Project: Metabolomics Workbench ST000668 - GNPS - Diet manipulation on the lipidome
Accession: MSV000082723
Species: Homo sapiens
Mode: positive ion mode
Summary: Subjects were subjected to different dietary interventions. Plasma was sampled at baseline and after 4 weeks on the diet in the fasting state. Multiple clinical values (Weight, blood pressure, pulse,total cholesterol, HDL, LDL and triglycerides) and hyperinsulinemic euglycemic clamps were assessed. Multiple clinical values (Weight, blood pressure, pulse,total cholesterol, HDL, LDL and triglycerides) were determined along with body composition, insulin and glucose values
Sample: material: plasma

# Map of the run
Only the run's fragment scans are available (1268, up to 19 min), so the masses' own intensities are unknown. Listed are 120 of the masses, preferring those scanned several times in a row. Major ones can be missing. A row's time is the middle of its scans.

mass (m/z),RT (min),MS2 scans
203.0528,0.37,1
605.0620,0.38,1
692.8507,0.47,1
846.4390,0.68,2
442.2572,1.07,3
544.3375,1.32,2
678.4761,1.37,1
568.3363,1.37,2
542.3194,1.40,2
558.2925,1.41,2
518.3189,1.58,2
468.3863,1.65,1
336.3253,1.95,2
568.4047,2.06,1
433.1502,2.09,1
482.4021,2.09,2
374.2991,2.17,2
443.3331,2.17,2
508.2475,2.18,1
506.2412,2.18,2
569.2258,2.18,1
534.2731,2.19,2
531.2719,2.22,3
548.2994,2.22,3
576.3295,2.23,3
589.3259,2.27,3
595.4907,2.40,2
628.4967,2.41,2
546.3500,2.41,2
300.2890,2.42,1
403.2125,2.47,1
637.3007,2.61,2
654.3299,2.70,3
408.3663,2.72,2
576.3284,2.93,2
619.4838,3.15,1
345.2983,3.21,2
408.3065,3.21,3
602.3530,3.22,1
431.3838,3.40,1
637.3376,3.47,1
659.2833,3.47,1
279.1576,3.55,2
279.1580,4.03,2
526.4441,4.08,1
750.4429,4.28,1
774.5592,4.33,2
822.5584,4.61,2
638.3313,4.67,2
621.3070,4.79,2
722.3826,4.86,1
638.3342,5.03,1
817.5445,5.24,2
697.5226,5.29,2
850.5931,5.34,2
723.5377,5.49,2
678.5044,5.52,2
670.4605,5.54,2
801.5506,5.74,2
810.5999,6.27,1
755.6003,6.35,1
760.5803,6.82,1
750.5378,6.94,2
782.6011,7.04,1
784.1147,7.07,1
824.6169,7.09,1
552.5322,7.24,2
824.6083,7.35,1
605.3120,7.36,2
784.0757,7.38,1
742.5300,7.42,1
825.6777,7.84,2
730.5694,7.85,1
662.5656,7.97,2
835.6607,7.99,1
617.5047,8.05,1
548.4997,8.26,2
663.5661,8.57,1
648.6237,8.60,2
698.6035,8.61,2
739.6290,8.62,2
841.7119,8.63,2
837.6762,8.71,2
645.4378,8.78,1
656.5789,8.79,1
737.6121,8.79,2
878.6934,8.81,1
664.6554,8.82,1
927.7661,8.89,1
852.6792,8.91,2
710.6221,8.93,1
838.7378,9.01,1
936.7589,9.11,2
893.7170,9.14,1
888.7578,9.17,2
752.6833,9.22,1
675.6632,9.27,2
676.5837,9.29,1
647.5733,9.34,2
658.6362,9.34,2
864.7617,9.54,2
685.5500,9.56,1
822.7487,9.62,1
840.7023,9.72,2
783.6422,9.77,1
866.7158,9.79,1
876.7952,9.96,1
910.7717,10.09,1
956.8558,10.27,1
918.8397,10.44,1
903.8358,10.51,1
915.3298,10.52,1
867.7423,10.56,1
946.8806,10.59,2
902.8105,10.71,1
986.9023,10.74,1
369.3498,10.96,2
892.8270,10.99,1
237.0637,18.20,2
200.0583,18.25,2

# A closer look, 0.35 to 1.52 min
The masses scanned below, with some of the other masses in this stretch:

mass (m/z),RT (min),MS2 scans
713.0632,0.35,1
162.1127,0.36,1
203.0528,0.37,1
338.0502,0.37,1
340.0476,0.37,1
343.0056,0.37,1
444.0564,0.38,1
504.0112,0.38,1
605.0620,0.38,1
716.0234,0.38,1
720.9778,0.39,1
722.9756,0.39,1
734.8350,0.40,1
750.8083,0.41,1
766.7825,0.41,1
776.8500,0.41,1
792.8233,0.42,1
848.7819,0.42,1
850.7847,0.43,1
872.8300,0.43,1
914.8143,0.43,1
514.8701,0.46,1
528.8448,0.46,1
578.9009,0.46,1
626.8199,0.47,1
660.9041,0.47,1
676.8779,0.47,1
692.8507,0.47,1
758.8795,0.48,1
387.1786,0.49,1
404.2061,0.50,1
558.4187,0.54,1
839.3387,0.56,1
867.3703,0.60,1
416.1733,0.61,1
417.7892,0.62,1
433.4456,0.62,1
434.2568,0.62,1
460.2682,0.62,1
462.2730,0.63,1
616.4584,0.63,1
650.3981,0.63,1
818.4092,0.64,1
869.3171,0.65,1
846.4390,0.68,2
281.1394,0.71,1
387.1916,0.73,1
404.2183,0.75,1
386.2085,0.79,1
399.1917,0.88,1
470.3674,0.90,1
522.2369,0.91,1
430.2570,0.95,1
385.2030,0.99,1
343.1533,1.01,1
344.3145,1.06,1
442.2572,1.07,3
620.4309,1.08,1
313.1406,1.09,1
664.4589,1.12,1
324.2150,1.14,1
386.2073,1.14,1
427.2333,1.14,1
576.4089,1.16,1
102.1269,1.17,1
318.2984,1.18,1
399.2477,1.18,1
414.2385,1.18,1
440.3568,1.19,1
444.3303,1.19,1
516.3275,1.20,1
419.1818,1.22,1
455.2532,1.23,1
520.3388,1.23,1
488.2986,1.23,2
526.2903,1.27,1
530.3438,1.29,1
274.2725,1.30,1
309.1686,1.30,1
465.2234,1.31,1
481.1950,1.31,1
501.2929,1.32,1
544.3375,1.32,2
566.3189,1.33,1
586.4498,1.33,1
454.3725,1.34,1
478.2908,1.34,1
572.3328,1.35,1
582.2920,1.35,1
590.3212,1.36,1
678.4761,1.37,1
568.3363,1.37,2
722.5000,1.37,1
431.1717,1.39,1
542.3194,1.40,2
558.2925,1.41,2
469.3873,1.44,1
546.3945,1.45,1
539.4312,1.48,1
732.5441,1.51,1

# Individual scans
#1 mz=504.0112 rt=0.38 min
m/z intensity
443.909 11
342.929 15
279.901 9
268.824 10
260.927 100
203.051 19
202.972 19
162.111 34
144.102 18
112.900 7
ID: Reads as inorganic or metal-containing ion.

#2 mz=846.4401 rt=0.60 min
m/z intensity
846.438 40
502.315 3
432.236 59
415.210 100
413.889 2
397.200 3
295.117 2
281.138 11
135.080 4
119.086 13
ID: Tentative composition C48H64NO12+. Another ion of the same compound would help confirm this.
Peak formulas, by exact mass: 119.086 C9H11+ | 135.080 C9H11O+ | 281.138 C15H21O5+ | 415.210 C24H31O6+ | 432.236 C24H34NO6+ | 846.438 C48H64NO12+ precursor

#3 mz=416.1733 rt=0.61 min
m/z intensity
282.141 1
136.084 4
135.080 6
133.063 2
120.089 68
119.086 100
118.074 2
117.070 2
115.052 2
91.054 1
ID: Fragments with one fitting formula: 135.080 C9H11O+, 119.086 C9H11+.

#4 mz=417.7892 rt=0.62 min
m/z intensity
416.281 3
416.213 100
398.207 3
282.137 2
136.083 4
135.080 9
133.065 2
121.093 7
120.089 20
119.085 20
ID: Fragments with one fitting formula: 135.080 C9H11O+, 119.085 C9H11+.

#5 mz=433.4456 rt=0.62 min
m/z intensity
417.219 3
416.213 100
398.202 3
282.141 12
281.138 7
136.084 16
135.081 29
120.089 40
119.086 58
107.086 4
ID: Fragments with one fitting formula: 135.081 C9H11O+, 119.086 C9H11+.

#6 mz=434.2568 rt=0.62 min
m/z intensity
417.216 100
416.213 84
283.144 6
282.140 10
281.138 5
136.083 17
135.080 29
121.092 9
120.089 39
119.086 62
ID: Fragments with one fitting formula: 135.080 C9H11O+, 119.086 C9H11+.

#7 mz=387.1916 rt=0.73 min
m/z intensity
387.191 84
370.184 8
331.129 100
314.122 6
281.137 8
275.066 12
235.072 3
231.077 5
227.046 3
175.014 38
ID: Precursor loses C4H8 to 331.129. Formula candidates: C19H32O6P+, score 0.16.

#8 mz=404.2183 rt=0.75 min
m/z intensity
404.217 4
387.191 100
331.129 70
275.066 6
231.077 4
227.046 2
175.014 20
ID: Reads as metal adduct ion.

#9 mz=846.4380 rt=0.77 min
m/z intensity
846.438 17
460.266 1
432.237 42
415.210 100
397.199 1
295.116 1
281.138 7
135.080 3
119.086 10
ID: Tentative composition C48H64NO12+. Another ion of the same compound would help confirm this.
Peak formulas, by exact mass: 119.086 C9H11+ | 281.138 C15H21O5+ | 415.210 C24H31O6+ | 432.237 C24H34NO6+ | 846.438 C48H64NO12+ precursor

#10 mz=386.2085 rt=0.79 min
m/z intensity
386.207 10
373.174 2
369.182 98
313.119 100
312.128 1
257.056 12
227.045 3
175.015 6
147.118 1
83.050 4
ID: Tentative composition C19H33NO5P+.
Peak formulas, by exact mass: 175.015 C6H8O4P+ | 257.056 C11H14O5P+ | 313.119 C15H22O5P+ (C4H11N lost) | 369.182 C19H30O5P+ (NH3 lost) | 386.207 C19H33NO5P+ precursor

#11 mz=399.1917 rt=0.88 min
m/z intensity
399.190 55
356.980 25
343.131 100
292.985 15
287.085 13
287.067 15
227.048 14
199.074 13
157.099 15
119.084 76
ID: Precursor loses C4H8 to 343.131.

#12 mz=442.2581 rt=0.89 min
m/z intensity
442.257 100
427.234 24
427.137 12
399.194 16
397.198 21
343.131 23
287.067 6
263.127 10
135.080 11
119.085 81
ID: Fragments with one fitting formula: 135.080 C9H11O+, 119.085 C9H11+. Formula candidates: C26H36NO5+, score 0.15.

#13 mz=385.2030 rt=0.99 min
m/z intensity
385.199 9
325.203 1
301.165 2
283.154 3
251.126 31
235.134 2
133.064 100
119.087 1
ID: Formula candidates: C16H33O10+, score 0.21; C20H33O5S+, score 0.10.

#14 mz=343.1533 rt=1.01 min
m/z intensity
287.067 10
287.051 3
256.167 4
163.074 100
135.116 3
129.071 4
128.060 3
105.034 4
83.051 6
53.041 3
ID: Tentative composition C20H23O5+. A better scan would help confirm this. Much of the strong signal is not assigned to this ion.

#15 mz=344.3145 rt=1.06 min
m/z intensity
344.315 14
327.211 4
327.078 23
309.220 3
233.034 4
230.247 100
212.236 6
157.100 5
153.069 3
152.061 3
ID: Tentative composition C20H42NO3+.
Peak formulas, by exact mass: 212.236 C14H30N+ | 230.247 C14H32NO+ | 344.315 C20H42NO3+ precursor

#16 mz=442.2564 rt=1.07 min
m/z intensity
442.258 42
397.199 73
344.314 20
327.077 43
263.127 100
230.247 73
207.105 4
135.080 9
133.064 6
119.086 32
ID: Precursor loses C2H7N to 397.199. Fragments with one fitting formula: 135.080 C9H11O+, 119.086 C9H11+.

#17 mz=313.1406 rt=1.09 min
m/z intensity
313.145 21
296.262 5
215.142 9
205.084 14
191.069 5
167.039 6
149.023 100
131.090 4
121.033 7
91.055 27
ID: Tentatively Benzyl butyl phthalate, CCCCOC(=O)c1ccccc1C(=O)OCc1ccccc1 or a related isomer (C19H20O4, [M+H]+). A better scan would help confirm this.
Peak formulas, by exact mass: 149.023 C8H5O3+ | 215.142 C15H19O+ (C4H2O3 lost) | 313.145 C19H21O4+ precursor
Possible structures for C19H20O4 [M+H]+ (probability): Benzyl butyl phthalate, CCCCOC(=O)c1ccccc1C(=O)OCc1ccccc1, p=0.42 | none of these, p=0.58

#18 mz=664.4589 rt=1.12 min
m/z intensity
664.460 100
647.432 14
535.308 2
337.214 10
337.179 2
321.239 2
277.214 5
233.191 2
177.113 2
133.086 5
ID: Tentative composition C34H66NO11+.
Peak formulas, by exact mass: 133.086 C6H13O3+ | 233.191 C16H25O+ | 337.179 C22H25O3+ | 337.214 C23H29O2+ | 535.308 C26H47O11+ | 647.432 C34H63O11+ (NH3 lost) | 664.460 C34H66NO11+ precursor
Possible structures for C34H62O11 [M+NH4]+ (probability): CCCCCCCCc1ccc(OCCOCCOCCOCCOCCOCCOCCOCCOCCOCCO)cc1, p=0.37 | none of these, p=0.63

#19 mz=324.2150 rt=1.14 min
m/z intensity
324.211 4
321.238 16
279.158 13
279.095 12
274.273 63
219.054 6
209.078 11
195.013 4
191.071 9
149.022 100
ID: Tentative composition C18H30NO4+. A better scan would help confirm this.
Peak formulas, by exact mass: 149.022 C8H5O3+ | 279.158 C16H23O4+ (C2H7N lost)

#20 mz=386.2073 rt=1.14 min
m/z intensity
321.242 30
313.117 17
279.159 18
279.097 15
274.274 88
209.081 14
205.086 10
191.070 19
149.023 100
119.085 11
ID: Tentative composition C21H28N3O4+.
Peak formulas, by exact mass: 119.085 C9H11+ | 149.023 C8H5O3+ | 191.070 C11H11O3+ | 205.086 C12H13O3+ | 209.081 C11H13O4+ | 279.159 C16H23O4+ | 313.117 C17H17N2O4+ (C4H11N lost)

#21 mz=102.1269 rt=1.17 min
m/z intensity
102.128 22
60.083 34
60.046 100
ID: Tentative composition C6H16N+. Much of the strong signal is not assigned to this ion.

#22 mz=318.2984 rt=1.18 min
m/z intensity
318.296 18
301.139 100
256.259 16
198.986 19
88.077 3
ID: Tentative composition C18H40NO3+. A better scan would help confirm this. Much of the strong signal is not assigned to this ion.

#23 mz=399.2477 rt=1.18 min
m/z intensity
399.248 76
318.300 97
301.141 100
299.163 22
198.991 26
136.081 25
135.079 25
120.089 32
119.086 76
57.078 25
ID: The ion is C18H40O7P+. A better scan would help confirm this.

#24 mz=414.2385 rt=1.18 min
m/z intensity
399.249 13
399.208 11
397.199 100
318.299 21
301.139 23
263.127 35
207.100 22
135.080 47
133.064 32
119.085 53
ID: Fragments with one fitting formula: 135.080 C9H11O+, 119.085 C9H11+. Formula candidates: C21H37NO5P+, score 0.08.

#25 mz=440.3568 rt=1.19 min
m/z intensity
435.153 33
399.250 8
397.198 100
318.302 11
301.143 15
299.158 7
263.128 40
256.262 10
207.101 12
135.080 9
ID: Tentative composition C22H50NO7+. A better scan would help confirm this. Much of the strong signal is not assigned to this ion.

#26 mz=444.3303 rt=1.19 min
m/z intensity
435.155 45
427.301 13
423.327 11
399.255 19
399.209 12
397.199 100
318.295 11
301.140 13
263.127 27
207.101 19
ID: Tentative composition C24H46NO6+. A better scan would help confirm this. Much of the strong signal is not assigned to this ion.

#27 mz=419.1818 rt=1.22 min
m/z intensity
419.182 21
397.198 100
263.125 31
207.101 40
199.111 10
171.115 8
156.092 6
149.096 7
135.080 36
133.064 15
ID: Tentative composition C24H28NaO5+.
Peak formulas, by exact mass: 133.064 C9H9O+ | 135.080 C9H11O+ | 149.096 C10H13O+ | 171.115 C13H15+ | 199.111 C14H15O+ | 207.101 C12H15O3+ | 263.125 C13H20NaO4+ | 419.182 C24H28NaO5+ precursor
Possible structures for C24H28O5 [M+Na]+ (probability): C#CCOCC(O)COc1ccc(C(C)(C)c2ccc(OCC3CO3)cc2)cc1, p=0.08 | CC12CCC(=O)C=C1CC(C(=O)C=O)C1C2=CCC2(C)C1CCC21CCC(=O)O1, p=0.08 | none of these, p=0.84

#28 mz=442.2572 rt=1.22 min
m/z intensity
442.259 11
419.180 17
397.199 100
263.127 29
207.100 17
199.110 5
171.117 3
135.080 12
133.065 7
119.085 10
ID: Tentative composition C26H36NO5+.
Peak formulas, by exact mass: 119.085 C9H11+ | 133.065 C9H9O+ | 135.080 C9H11O+ | 199.110 C14H15O+ | 207.100 C12H15O3+ | 263.127 C15H19O4+ | 397.199 C24H29O5+ (C2H7N lost) | 442.259 C26H36NO5+ precursor

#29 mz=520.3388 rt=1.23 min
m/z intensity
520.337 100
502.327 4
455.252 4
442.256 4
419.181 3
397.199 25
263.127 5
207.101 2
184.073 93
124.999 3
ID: Tentative composition C26H51NO7P+. Likely class: Glycerophospholipids.
Peak formulas, by exact mass: 184.073 C5H15NO4P+ | 263.127 C15H19O4+ | 502.327 C26H49NO6P+ (H2O lost) | 520.337 C26H51NO7P+ precursor

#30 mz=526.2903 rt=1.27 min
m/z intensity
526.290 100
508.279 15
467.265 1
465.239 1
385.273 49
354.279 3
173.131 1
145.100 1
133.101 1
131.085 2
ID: Fragments are those of a lysophosphatidylethanolamine. Mass fits LPE 22:6, C27H44NO7P, as [M+H]+.
Peak formulas, by exact mass: 131.085 C10H11+ | 354.279 C24H36NO+ | 385.273 C25H37O3+ | 508.279 C27H43NO6P+ (H2O lost) | 526.290 C27H45NO7P+ precursor

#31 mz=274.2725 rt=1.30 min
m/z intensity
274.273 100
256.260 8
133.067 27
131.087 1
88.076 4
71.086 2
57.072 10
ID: Likely formula C16H32O2 ([M+NH4]+, ion C16H36NO2+).

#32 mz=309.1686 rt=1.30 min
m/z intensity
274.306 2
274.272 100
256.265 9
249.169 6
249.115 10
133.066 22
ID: Tentative composition C17H25O5+. A better scan would help confirm this. Much of the strong signal is not assigned to this ion.

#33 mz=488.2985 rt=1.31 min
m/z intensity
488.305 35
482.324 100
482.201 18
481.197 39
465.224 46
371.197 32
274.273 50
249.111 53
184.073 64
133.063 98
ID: No confident match or formula.

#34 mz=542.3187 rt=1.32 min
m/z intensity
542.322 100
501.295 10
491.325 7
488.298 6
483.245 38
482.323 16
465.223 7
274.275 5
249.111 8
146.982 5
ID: Tentative composition C26H50NNaO7P+. Likely class: Glycerophospholipids.
Peak formulas, by exact mass: 146.982 C2H5NaO4P+ | 249.111 C14H17O4+ | 274.275 C16H36NO2+ | 482.323 C23H49NO7P+ (C3HNa lost) | 483.245 C23H41NaO7P+ (C3H9N lost) | 542.322 C26H50NNaO7P+ precursor

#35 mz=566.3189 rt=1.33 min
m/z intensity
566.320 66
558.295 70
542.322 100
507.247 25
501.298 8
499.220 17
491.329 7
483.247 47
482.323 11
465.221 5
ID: Likely formula C28H50NO7P ([M+Na]+, ion C28H50NNaO7P+). Likely class: Glycerophospholipids.
Peak formulas, by exact mass: 501.298 C26H46O7P+ (C2H4NNa lost) | 507.247 C25H41NaO7P+ (C3H9N lost) | 566.320 C28H50NNaO7P+ precursor

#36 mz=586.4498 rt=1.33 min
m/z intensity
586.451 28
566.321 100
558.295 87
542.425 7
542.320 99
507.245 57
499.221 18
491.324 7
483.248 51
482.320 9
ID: Tentative composition C29H64NO10+. A better scan would help confirm this. Much of the strong signal is not assigned to this ion.

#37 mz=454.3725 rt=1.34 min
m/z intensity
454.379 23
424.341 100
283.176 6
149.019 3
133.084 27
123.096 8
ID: No annotation.

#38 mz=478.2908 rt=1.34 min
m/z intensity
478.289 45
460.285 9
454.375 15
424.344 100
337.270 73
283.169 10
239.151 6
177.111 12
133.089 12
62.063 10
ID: Tentative composition C23H45NO7P+.

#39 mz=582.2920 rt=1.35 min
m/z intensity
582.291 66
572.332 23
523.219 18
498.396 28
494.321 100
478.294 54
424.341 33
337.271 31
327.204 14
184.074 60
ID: Appears at about the same time as scan 35, and together they fit one molecule, C28H50NO7P, as [M+Na]+ there and [M+K]+ here. The ion is then C28H50KNO7P+.
Peak formulas, by exact mass: 424.341 C25H46NO4+ | 523.219 C25H41KO7P+ (C3H9N lost) | 582.291 C28H50KNO7P+ precursor

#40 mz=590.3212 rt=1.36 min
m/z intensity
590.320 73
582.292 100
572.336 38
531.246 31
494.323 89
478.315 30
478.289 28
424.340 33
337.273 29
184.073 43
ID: Tentative composition C30H50NNaO7P+. A better scan would help confirm this.

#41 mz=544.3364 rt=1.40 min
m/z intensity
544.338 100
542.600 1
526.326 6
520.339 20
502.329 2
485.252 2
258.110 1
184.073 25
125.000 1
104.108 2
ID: Elutes with scan 35, and the two masses fit one molecule, C28H50NO7P, as [M+Na]+ there and [M+H]+ here. Level 3: LPC 20:4 | C28H50NO7P | [M+H]+.
Peak formulas, by exact mass: 104.108 C5H14NO+ | 125.000 C2H6O4P+ | 184.073 C5H15NO4P+ | 502.329 C26H49NO6P+ (C2H2O lost) | 526.326 C28H49NO6P+ (H2O lost) | 544.338 C28H51NO7P+ precursor

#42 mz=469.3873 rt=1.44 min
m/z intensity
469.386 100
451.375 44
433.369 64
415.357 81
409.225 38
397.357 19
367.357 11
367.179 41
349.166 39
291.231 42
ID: Tentative composition C28H53O5+. A better scan would help confirm this.

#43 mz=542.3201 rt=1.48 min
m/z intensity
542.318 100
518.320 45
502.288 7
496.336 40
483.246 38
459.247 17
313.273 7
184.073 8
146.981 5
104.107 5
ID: Fragments with one fitting formula: 104.107 C5H14NO+. Formula candidates: C26H50NNaO7P+, score 0.24.

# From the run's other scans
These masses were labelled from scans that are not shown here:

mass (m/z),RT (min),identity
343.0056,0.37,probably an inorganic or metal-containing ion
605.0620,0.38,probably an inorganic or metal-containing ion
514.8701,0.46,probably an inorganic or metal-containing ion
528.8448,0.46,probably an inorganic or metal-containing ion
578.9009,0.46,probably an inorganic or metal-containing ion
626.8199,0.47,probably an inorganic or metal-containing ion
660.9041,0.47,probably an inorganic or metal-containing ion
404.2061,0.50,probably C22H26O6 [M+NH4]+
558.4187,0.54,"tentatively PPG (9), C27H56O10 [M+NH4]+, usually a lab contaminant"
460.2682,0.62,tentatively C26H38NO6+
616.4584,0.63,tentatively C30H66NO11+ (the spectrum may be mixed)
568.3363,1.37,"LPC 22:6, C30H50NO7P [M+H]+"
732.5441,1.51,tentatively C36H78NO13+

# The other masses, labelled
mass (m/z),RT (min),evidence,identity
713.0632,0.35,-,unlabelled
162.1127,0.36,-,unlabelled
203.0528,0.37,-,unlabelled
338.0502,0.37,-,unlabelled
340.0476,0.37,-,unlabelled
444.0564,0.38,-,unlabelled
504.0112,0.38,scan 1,probably an inorganic or metal-containing ion
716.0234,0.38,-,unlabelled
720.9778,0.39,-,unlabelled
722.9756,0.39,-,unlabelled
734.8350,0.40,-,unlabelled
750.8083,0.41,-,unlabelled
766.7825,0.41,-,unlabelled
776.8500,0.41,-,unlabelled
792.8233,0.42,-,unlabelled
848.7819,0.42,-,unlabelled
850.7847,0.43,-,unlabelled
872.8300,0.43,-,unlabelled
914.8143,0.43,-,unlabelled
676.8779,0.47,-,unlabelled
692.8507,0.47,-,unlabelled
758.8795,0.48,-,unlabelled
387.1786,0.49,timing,probably [M+H]+ of the molecule that gives 404.2061 (C22H26O6)
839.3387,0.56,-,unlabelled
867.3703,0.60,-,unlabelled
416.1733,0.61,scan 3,unlabelled
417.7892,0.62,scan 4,unlabelled
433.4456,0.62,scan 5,unlabelled
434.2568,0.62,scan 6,unlabelled
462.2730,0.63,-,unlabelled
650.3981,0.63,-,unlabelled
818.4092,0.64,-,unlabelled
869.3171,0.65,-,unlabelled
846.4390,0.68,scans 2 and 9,tentatively C48H64NO12+
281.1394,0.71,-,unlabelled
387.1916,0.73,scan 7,unlabelled
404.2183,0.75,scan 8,probably a metal adduct ion
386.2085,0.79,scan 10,tentatively C19H33NO5P+
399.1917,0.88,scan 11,unlabelled
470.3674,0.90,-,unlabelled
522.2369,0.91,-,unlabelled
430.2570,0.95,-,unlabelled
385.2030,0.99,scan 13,unlabelled
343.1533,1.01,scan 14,tentatively C20H23O5+ (the spectrum may be mixed)
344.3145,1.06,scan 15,tentatively C20H42NO3+
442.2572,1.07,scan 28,tentatively C26H36NO5+
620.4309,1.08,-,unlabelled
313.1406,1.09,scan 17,"tentatively Benzyl butyl phthalate or an isomer, C19H20O4 [M+H]+, usually a lab contaminant"
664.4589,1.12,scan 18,tentatively C34H66NO11+
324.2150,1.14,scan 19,tentatively C18H30NO4+
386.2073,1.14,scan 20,tentatively C21H28N3O4+
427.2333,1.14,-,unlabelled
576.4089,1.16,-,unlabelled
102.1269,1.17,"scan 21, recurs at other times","tentatively C6H16N+ (the spectrum may be mixed) (perhaps background, or a peak's tail)"
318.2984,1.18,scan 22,tentatively C18H40NO3+ (the spectrum may be mixed)
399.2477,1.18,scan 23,probably C18H40O7P+
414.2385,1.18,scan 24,unlabelled
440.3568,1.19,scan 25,tentatively C22H50NO7+ (the spectrum may be mixed)
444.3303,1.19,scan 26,tentatively C24H46NO6+ (the spectrum may be mixed)
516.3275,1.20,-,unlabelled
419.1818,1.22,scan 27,tentatively C24H28NaO5+
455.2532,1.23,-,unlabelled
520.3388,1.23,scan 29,tentatively C26H51NO7P+
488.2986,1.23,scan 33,unlabelled
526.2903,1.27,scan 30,"LPE 22:6, C27H44NO7P [M+H]+"
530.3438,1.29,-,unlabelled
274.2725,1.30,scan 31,probably C16H32O2 [M+NH4]+
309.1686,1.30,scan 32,tentatively C17H25O5+ (the spectrum may be mixed)
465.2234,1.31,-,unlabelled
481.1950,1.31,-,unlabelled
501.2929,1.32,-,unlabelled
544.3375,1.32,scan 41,"LPC 20:4, C28H50NO7P [M+H]+"
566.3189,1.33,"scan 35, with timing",probably [M+Na]+ of the molecule that gives 544.3375 (LPC 20:4)
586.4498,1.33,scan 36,tentatively C29H64NO10+ (the spectrum may be mixed)
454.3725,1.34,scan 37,unlabelled
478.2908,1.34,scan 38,tentatively C23H45NO7P+
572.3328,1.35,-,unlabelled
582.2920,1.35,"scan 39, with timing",probably [M+K]+ of the molecule that gives 544.3375 (LPC 20:4)
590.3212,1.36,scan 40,tentatively C30H50NNaO7P+
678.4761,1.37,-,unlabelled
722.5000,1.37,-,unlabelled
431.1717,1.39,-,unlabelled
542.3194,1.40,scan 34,tentatively C26H50NNaO7P+
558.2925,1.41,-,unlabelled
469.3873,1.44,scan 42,tentatively C28H53O5+
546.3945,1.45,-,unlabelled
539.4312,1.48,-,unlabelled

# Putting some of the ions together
- At 0.50 min, 2 masses probably come from one molecule, C22H26O6: 404.2061 [M+NH4]+ and 387.1786 [M+H]+.
- At 1.32 min, 3 masses probably come from one molecule, LPC 20:4 (C28H50NO7P): 544.3375 [M+H]+, 566.3189 [M+Na]+ and 582.2920 [M+K]+.